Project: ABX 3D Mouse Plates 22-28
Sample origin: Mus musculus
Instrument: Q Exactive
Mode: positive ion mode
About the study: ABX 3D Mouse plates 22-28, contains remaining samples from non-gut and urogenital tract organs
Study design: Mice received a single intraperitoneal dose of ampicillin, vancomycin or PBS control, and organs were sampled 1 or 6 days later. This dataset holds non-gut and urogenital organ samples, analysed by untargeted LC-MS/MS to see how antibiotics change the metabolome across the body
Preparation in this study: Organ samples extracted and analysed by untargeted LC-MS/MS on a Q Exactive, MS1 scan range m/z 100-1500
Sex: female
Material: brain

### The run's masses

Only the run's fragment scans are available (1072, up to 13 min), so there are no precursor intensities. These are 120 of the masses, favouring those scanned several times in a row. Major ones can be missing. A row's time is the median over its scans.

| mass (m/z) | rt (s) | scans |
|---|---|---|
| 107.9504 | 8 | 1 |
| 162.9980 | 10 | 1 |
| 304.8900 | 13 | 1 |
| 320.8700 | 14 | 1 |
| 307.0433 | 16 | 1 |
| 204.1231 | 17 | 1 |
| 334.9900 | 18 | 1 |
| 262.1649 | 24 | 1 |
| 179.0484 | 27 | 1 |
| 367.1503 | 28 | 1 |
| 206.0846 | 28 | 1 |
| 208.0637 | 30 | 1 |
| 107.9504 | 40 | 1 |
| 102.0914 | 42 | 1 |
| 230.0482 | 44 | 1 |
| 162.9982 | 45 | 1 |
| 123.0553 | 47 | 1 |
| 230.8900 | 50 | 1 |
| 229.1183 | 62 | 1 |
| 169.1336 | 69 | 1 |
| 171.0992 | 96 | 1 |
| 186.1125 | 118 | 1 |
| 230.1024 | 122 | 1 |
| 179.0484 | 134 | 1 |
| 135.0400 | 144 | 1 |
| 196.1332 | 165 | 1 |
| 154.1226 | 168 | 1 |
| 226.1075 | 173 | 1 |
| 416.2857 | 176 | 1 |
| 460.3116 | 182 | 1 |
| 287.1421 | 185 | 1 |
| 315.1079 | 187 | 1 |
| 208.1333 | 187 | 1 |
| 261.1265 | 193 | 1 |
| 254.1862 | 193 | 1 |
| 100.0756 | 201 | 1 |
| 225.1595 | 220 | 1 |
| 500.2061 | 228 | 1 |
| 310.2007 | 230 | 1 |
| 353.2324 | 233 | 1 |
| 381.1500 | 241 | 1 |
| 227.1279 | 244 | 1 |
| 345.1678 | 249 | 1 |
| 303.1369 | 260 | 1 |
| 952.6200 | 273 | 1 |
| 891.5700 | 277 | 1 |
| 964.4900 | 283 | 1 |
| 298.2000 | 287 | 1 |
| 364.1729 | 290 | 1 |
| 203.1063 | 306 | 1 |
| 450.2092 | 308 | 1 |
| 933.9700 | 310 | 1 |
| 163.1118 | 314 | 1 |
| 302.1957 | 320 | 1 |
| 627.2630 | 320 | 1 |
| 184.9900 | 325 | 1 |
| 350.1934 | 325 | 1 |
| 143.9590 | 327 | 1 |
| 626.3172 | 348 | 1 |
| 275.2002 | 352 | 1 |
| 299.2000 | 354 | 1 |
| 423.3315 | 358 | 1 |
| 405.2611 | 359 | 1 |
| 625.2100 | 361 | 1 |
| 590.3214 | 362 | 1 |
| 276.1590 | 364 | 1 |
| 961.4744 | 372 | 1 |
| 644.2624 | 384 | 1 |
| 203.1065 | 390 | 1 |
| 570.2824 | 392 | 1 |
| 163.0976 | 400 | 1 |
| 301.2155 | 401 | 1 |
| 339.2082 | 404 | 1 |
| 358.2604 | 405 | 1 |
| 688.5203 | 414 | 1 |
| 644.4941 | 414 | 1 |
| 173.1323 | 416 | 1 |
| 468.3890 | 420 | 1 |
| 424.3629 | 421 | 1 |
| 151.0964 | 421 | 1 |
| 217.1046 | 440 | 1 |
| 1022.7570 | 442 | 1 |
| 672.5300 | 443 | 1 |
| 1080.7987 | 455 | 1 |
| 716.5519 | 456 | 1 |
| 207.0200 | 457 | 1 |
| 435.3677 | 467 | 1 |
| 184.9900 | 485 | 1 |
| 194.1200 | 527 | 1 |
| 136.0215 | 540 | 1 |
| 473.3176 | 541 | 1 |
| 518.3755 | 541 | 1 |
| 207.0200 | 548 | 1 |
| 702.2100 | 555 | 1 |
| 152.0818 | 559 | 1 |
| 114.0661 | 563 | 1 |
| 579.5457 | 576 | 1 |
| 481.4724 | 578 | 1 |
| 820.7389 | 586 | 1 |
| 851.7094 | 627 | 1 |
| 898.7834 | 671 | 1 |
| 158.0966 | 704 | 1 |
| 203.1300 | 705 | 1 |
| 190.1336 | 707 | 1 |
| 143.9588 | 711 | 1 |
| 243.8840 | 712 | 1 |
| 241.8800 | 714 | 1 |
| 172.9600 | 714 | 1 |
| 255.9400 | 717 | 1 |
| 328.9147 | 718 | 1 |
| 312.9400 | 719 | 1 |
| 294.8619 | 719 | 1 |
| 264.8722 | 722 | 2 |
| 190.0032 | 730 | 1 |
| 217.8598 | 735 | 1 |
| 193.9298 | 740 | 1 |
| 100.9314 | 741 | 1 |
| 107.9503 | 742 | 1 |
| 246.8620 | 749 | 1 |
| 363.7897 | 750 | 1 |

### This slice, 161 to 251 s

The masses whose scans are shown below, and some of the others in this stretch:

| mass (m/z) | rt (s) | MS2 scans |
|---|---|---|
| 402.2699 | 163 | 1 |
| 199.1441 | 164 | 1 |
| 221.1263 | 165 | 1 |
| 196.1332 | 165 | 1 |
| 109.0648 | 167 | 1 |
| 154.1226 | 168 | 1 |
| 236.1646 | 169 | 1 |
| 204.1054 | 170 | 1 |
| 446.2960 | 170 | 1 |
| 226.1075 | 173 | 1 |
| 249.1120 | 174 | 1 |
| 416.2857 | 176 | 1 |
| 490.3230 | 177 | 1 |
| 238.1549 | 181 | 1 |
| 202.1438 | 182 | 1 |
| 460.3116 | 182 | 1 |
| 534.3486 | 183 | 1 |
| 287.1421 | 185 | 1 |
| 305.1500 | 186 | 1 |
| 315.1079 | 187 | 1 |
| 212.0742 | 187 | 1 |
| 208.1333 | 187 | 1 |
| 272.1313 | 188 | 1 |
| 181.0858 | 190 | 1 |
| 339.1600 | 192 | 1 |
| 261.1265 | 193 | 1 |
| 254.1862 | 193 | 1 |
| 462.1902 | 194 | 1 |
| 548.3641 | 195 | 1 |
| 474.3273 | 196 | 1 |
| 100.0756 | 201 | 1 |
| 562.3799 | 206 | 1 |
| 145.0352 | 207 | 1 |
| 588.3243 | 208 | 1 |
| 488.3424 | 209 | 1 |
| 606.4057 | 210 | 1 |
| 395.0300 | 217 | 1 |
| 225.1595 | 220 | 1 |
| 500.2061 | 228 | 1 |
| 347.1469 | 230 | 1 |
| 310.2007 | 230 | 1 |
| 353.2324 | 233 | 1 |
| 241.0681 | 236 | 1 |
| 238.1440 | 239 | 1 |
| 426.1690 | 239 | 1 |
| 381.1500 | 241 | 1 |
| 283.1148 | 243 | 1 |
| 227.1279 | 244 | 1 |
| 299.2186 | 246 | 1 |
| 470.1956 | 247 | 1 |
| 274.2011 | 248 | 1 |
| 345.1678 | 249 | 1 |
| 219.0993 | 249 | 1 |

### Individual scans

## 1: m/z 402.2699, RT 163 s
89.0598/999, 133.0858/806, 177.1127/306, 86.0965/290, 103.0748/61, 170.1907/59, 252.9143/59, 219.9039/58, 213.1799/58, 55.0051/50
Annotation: Ion formula C17H40NO9+; adduct and structure open. Estimated probability 0.99. Class: Organooxygen compounds.
Assigned peaks:
  177.1127 = C8H17O4+
  170.1907 = C11H24N+
  133.0858 = C6H13O3+
  103.0748 = C5H11O2+
  89.0598 = C4H9O2+

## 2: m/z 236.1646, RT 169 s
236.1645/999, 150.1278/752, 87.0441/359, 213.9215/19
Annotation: Ion formula C14H22NO2+; adduct and structure open. Estimated probability 0.99.
Assigned peaks:
  236.1645 = precursor
  150.1278 = C10H16N+ loss of C4H6O2
  87.0441 = C4H7O2+

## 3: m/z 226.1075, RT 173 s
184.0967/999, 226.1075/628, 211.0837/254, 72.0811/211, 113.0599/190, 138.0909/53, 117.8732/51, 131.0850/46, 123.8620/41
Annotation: Best ion formula, uncertain: C11H16NO4+. Estimated probability 0.76.
Assigned peaks:
  226.1075 = precursor
  211.0837 = C10H13NO4+•
  184.0967 = C9H14NO3+ loss of C2H2O
  138.0909 = C8H12NO+ loss of C3H4O3
  131.0850 = C10H11+ loss of CH5NO4
  113.0599 = C6H9O2+
  72.0811 = C4H10N+

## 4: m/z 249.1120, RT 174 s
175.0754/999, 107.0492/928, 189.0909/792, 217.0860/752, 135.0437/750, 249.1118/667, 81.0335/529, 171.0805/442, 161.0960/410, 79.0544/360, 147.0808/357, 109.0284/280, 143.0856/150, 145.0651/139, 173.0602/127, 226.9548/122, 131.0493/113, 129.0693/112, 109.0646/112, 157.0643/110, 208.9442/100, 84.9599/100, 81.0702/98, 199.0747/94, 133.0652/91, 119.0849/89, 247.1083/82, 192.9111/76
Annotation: Best ion formula, uncertain: C14H17O4+. Estimated probability 0.54.
Assigned peaks:
  217.0860 = C13H13O3+ loss of CH4O
  199.0747 = C13H11O2+
  189.0909 = C12H13O2+ loss of C2H4O2
  175.0754 = C11H11O2+ loss of C3H6O2
  173.0602 = C11H9O2+ loss of C3H8O2
  171.0805 = C12H11O+ loss of C2H6O3
  161.0960 = C11H13O+ loss of C3H4O3
  157.0643 = C11H9O+ loss of C3H8O3
  147.0808 = C10H11O+
  145.0651 = C10H9O+
  143.0856 = C11H11+
  135.0437 = C8H7O2+
  133.0652 = C9H9O+
  131.0493 = C9H7O+
  129.0693 = C10H9+
  119.0849 = C9H11+
  109.0646 = C7H9O+
  109.0284 = C6H5O2+
  107.0492 = C7H7O+
  81.0702 = C6H9+
  81.0335 = C5H5O+
  79.0544 = C6H7+

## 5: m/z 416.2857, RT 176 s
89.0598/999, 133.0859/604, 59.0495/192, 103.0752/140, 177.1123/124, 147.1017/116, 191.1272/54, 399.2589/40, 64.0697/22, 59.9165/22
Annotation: Ion C18H42NO9+, likely [M+NH4]+ of C18H38O9; structure open. Estimated probability 0.99. Class: Organooxygen compounds.
Assigned peaks:
  191.1272 = C9H19O4+
  177.1123 = C8H17O4+
  147.1017 = C7H15O3+
  133.0859 = C6H13O3+
  103.0752 = C5H11O2+
  89.0598 = C4H9O2+
  59.0495 = C3H7O+
Possible structures for C18H38O9 [M+NH4]+ (probability):
  CC(O)COC(C)COCCOCCOCCOCCOCCOCCO (in silico) (0.13)
  COCCOCCOCCOCCOCCOCCOCCOCCCO (0.05)
  COCCOCCOCCOCCOCCOCCOCCOCCOC (0.05)
  CC(CO)OCC(C)OCCOCCOCCOCCOCCOCCO (in silico) (0.03)
  none of these (0.74)

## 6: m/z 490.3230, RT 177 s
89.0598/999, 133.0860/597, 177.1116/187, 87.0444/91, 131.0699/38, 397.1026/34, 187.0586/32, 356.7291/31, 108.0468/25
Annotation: Ion C21H48NO11+, likely [M+NH4]+ of C21H44O11; structure open. Estimated probability 0.99. Class: Organooxygen compounds.
Assigned peaks:
  177.1116 = C8H17O4+
  133.0860 = C6H13O3+
  89.0598 = C4H9O2+
  87.0444 = C4H7O2+

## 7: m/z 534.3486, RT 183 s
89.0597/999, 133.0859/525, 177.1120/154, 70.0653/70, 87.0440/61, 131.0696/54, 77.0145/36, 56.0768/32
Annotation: Ion C23H52NO12+, likely [M+NH4]+ of C23H48O12; structure open. Estimated probability 0.98. Class: Organooxygen compounds.
Assigned peaks:
  177.1120 = C8H17O4+
  133.0859 = C6H13O3+
  131.0696 = C6H11O3+
  89.0597 = C4H9O2+
  87.0440 = C4H7O2+

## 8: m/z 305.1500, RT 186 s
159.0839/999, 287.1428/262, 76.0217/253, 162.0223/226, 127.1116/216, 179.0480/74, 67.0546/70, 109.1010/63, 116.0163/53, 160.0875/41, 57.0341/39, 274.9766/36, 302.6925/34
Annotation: By mass alone: 127.1116 C8H15O+, 109.1010 C8H13+, 67.0546 C5H7+. No confident formula. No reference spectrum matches.

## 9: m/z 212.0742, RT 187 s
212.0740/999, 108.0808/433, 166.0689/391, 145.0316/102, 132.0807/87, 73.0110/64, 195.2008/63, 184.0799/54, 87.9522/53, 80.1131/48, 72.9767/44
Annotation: Best ion formula, uncertain: C10H14NO2S+. Estimated probability 0.75. Class: Carboxylic acids and derivatives.
Assigned peaks:
  212.0740 = precursor
  184.0799 = C9H14NOS+ loss of CO
  166.0689 = C9H12NS+ loss of CH2O2
  145.0316 = C6H9O2S+ loss of C4H5N
  132.0807 = C9H10N+ loss of CH4O2S
  108.0808 = C7H10N+
  73.0110 = C3H5S+

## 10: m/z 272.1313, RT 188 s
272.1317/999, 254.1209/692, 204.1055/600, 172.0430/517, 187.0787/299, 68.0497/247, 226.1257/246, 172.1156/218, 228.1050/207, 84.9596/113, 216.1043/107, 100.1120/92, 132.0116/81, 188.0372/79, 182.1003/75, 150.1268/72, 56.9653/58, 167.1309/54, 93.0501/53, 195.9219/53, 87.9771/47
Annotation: Ion formula C13H22NO3S+; adduct and structure open. Estimated probability 0.91. Class: Carboxylic acids and derivatives.
Assigned peaks:
  272.1317 = precursor
  254.1209 = C13H20NO2S+ loss of H2O
  228.1050 = C11H18NO2S+ loss of C2H4O
  226.1257 = C12H20NOS+ loss of CH2O2
  204.1055 = C9H18NO2S+ loss of C4H4O
  188.0372 = C7H10NO3S+ loss of C6H12
  187.0787 = C9H15O2S+ loss of C4H7NO
  182.1003 = C10H16NS+ loss of C3H6O3
  172.1156 = C9H18NS+
  172.0430 = C7H10NO2S+
  150.1268 = C10H16N+
  132.0116 = C4H6NO2S+
  100.1120 = C6H14N+
  68.0497 = C4H6N+

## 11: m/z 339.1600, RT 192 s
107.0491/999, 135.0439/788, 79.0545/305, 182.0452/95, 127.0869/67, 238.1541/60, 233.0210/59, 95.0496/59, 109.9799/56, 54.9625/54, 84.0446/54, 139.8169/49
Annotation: By mass alone: 127.0869 C6H11N2O+, 107.0491 C7H7O+, 95.0496 C6H7O+, 84.0446 C4H6NO+, 79.0545 C6H7+. No confident formula. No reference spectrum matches.

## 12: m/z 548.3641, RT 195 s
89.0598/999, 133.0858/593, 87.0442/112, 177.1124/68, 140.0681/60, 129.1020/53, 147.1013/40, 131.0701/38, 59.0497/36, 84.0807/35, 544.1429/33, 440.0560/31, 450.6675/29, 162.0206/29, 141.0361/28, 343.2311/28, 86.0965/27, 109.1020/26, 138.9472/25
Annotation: Ion C24H54NO12+, likely [M+NH4]+ of C24H50O12; structure open. Estimated probability 0.91. Class: Organooxygen compounds.
Assigned peaks:
  177.1124 = C8H17O4+
  133.0858 = C6H13O3+
  89.0598 = C4H9O2+
  87.0442 = C4H7O2+
Possible structures for C24H50O12 [M+NH4]+ (probability):
  CCOCCOCCOCCOCCOCCOCCOCCOCCOCCOCCOCCO (in silico) (0.13)
  none of these (0.87)

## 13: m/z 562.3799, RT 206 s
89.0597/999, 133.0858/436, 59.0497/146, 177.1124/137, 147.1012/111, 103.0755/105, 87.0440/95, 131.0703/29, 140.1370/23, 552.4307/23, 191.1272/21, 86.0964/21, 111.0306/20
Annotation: Ion C25H56NO12+, likely [M+NH4]+ of C25H52O12; structure open. Estimated probability 0.99. Class: Organooxygen compounds.
Assigned peaks:
  177.1124 = C8H17O4+
  147.1012 = C7H15O3+
  133.0858 = C6H13O3+
  103.0755 = C5H11O2+
  89.0597 = C4H9O2+
  87.0440 = C4H7O2+
  59.0497 = C3H7O+
Possible structures for C25H52O12 [M+NH4]+ (probability):
  CC(C)OCCOCCOCCOCCOCCOCCOCCOCCOCCOCCOCCO (0.06)
  CCOCCOCCOCCOCCOCCOCCOCCOCCOCCOCCOCCOC (0.05)
  CC(COCCOCCOCCOCCOCCO)OCC(C)OCC(C)OCCOCCOCCO (in silico) (0.04)
  none of these (0.85)

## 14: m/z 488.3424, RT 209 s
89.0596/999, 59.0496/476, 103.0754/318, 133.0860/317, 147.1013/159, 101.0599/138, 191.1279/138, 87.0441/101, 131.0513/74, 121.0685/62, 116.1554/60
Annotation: Ion C22H50NO10+, likely [M+NH4]+ of C22H46O10; structure open. Estimated probability 0.99. Class: Organooxygen compounds.
Assigned peaks:
  191.1279 = C9H19O4+
  147.1013 = C7H15O3+
  133.0860 = C6H13O3+
  103.0754 = C5H11O2+
  101.0599 = C5H9O2+
  89.0596 = C4H9O2+
  87.0441 = C4H7O2+
  59.0496 = C3H7O+
Possible structures for C22H46O10 [M+NH4]+ (probability):
  CCCOCCOCCOCCOCCOCCOCCOCCOCCOCCOC (0.28)
  COCCOCCOCCOCCOCCOCCOCCOCCOCCOC(C)C (0.11)
  none of these (0.61)

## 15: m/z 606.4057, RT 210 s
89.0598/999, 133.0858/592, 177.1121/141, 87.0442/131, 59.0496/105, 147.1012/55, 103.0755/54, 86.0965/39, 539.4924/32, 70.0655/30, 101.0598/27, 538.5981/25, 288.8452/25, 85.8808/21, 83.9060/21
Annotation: Ion C27H60NO13+, likely [M+NH4]+ of C27H56O13; structure open. Estimated probability 0.98.
Assigned peaks:
  177.1121 = C8H17O4+
  147.1012 = C7H15O3+
  133.0858 = C6H13O3+
  103.0755 = C5H11O2+
  89.0598 = C4H9O2+
  87.0442 = C4H7O2+
  59.0496 = C3H7O+

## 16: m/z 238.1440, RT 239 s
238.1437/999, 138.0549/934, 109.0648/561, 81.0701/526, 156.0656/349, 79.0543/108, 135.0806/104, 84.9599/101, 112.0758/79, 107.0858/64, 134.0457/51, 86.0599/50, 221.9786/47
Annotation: Best ion formula, uncertain: C13H20NO3+. Estimated probability 0.80.
Assigned peaks:
  238.1437 = precursor
  156.0656 = C7H10NO3+ loss of C6H10
  138.0549 = C7H8NO2+
  135.0806 = C9H11O+
  112.0758 = C6H10NO+
  109.0648 = C7H9O+
  107.0858 = C8H11+
  86.0599 = C4H8NO+
  81.0701 = C6H9+
  79.0543 = C6H7+

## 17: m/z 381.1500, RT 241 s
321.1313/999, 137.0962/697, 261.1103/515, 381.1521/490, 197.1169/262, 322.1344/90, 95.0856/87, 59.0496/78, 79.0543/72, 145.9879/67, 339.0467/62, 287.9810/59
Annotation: Ion C17H26NaO8+, likely [M+Na]+ of C17H26O8; structure open. Estimated probability 0.99. Class: Carboxylic acids and derivatives.
Assigned peaks:
  381.1521 = precursor
  321.1313 = C15H22NaO6+ loss of C2H4O2
  261.1103 = C13H18NaO4+
  197.1169 = C11H17O3+
  137.0962 = C9H13O+
  95.0856 = C7H11+
  79.0543 = C6H7+
  59.0496 = C3H7O+
Possible structures for C17H26O8 [M+Na]+ (probability):
  CCC(=O)C(OC(C)=O)C1OC(C)C(C)C(OC(C)=O)C1OC(C)=O (0.07)
  CCC1CC(COC(C)=O)C(OC(C)=O)C(OC(C)=O)C1OC(C)=O (0.06)
  none of these (0.87)

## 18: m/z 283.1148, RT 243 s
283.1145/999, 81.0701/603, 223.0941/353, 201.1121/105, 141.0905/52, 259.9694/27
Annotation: Ion C12H20NaO6+, likely [M+Na]+ of C12H20O6; structure open. Estimated probability 1.00. Class: Carboxylic acids and derivatives.
Assigned peaks:
  283.1145 = precursor
  223.0941 = C10H16NaO4+ loss of C2H4O2
  201.1121 = C10H17O4+ loss of C2H3NaO2
  141.0905 = C8H13O2+
  81.0701 = C6H9+
Possible structures for C12H20O6 [M+Na]+ (probability):
  2,2-bis(acetyloxymethyl)butyl acetate, CCC(COC(C)=O)(COC(C)=O)COC(C)=O (0.12)
  4,6-diacetyloxyhexyl acetate, CC(=O)OCCCC(CCOC(C)=O)OC(C)=O (0.11)
  4,5-diacetyloxyhexyl acetate, CC(=O)OCCCC(OC(C)=O)C(C)OC(C)=O (0.03)
  none of these (0.74)

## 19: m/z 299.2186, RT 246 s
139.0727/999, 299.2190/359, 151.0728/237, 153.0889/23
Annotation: Ion C13H27N6O2+, likely [M+H]+ of C13H26N6O2; structure open. Estimated probability 0.98. Class: Triazines.
Possible structures for C13H26N6O2 [M+H]+ (probability):
  2-N,4-N-bis(butoxymethyl)-1,3,5-triazine-2,4,6-triamine, CCCCOCNc1nc(N)nc(NCOCCCC)n1 (0.42)
  2-N,2-N-bis(butoxymethyl)-1,3,5-triazine-2,4,6-triamine, CCCCOCN(COCCCC)c1nc(N)nc(N)n1 (0.22)
  none of these (0.36)

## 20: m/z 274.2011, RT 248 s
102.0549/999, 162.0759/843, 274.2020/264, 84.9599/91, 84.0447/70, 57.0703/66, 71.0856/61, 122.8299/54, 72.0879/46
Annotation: Ion formula C14H28NO4+; adduct and structure open. Estimated probability 1.00.
Assigned peaks:
  274.2020 = precursor
  162.0759 = C6H12NO4+
  102.0549 = C4H8NO2+
  84.0447 = C4H6NO+
  71.0856 = C5H11+
  57.0703 = C4H9+

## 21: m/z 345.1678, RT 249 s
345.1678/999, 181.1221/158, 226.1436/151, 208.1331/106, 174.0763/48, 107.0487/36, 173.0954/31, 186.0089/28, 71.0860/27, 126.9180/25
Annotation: By mass alone: 71.0860 C5H11+. No confident formula. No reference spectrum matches.

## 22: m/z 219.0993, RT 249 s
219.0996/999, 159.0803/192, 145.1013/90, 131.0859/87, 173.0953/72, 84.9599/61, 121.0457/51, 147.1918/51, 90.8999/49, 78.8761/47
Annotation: No confident formula. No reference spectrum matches.

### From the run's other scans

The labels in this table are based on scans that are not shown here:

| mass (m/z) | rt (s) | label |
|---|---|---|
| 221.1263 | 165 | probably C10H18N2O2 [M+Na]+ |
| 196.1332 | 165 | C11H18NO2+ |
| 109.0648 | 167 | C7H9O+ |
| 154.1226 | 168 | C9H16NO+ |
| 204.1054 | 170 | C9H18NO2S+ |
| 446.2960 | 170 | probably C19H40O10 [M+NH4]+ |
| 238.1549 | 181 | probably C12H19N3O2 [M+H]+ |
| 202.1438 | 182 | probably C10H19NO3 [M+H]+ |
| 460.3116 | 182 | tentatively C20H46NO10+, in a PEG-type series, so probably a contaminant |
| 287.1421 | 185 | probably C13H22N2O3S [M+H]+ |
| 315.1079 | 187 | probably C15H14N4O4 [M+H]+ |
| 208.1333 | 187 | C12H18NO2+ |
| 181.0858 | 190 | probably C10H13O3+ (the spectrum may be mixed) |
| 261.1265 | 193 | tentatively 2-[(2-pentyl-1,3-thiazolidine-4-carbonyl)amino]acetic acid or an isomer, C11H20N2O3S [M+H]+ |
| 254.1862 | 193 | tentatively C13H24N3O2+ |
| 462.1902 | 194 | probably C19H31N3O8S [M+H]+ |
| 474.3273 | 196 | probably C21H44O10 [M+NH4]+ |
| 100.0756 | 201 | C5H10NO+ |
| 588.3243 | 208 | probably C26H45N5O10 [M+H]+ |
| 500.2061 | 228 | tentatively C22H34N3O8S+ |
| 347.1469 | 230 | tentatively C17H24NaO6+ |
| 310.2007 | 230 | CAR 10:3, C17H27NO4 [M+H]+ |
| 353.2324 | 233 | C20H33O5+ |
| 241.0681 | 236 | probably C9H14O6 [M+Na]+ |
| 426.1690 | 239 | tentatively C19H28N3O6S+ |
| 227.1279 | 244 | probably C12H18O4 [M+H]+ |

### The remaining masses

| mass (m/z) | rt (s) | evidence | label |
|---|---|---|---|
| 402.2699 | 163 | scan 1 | C17H40NO9+ |
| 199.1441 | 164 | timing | probably [M+H]+ of the molecule that gives 221.1263 (C10H18N2O2) |
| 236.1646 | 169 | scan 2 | C14H22NO2+ |
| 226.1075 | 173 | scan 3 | tentatively C11H16NO4+ |
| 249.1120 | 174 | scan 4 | tentatively C14H17O4+ |
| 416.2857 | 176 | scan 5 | probably C18H38O9 [M+NH4]+, in a PEG-type series, so probably a contaminant |
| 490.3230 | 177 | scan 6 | probably C21H44O11 [M+NH4]+ |
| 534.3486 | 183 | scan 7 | probably C23H48O12 [M+NH4]+ |
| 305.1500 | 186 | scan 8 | unassigned |
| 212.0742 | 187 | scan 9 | tentatively C10H14NO2S+ |
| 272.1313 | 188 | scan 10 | C13H22NO3S+ |
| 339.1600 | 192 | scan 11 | unassigned |
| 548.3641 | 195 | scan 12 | probably C24H50O12 [M+NH4]+, in a PEG-type series, so probably a contaminant |
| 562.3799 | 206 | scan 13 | probably C25H52O12 [M+NH4]+ |
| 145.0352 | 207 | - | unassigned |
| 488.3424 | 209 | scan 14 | probably C22H46O10 [M+NH4]+ |
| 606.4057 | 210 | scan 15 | probably C27H56O13 [M+NH4]+ |
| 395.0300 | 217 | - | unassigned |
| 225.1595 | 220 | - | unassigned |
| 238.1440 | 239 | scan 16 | tentatively C13H20NO3+ |
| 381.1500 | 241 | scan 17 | probably C17H26O8 [M+Na]+ |
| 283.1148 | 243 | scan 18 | probably C12H20O6 [M+Na]+ |
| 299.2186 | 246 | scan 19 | probably C13H26N6O2 [M+H]+ |
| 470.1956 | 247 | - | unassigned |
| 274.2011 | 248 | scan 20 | C14H28NO4+ |
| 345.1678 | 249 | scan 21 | unassigned |
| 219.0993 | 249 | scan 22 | unassigned |

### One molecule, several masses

- At 165 s, 2 masses probably come from one molecule, C10H18N2O2: 221.1263 [M+Na]+ and 199.1441 [M+H]+.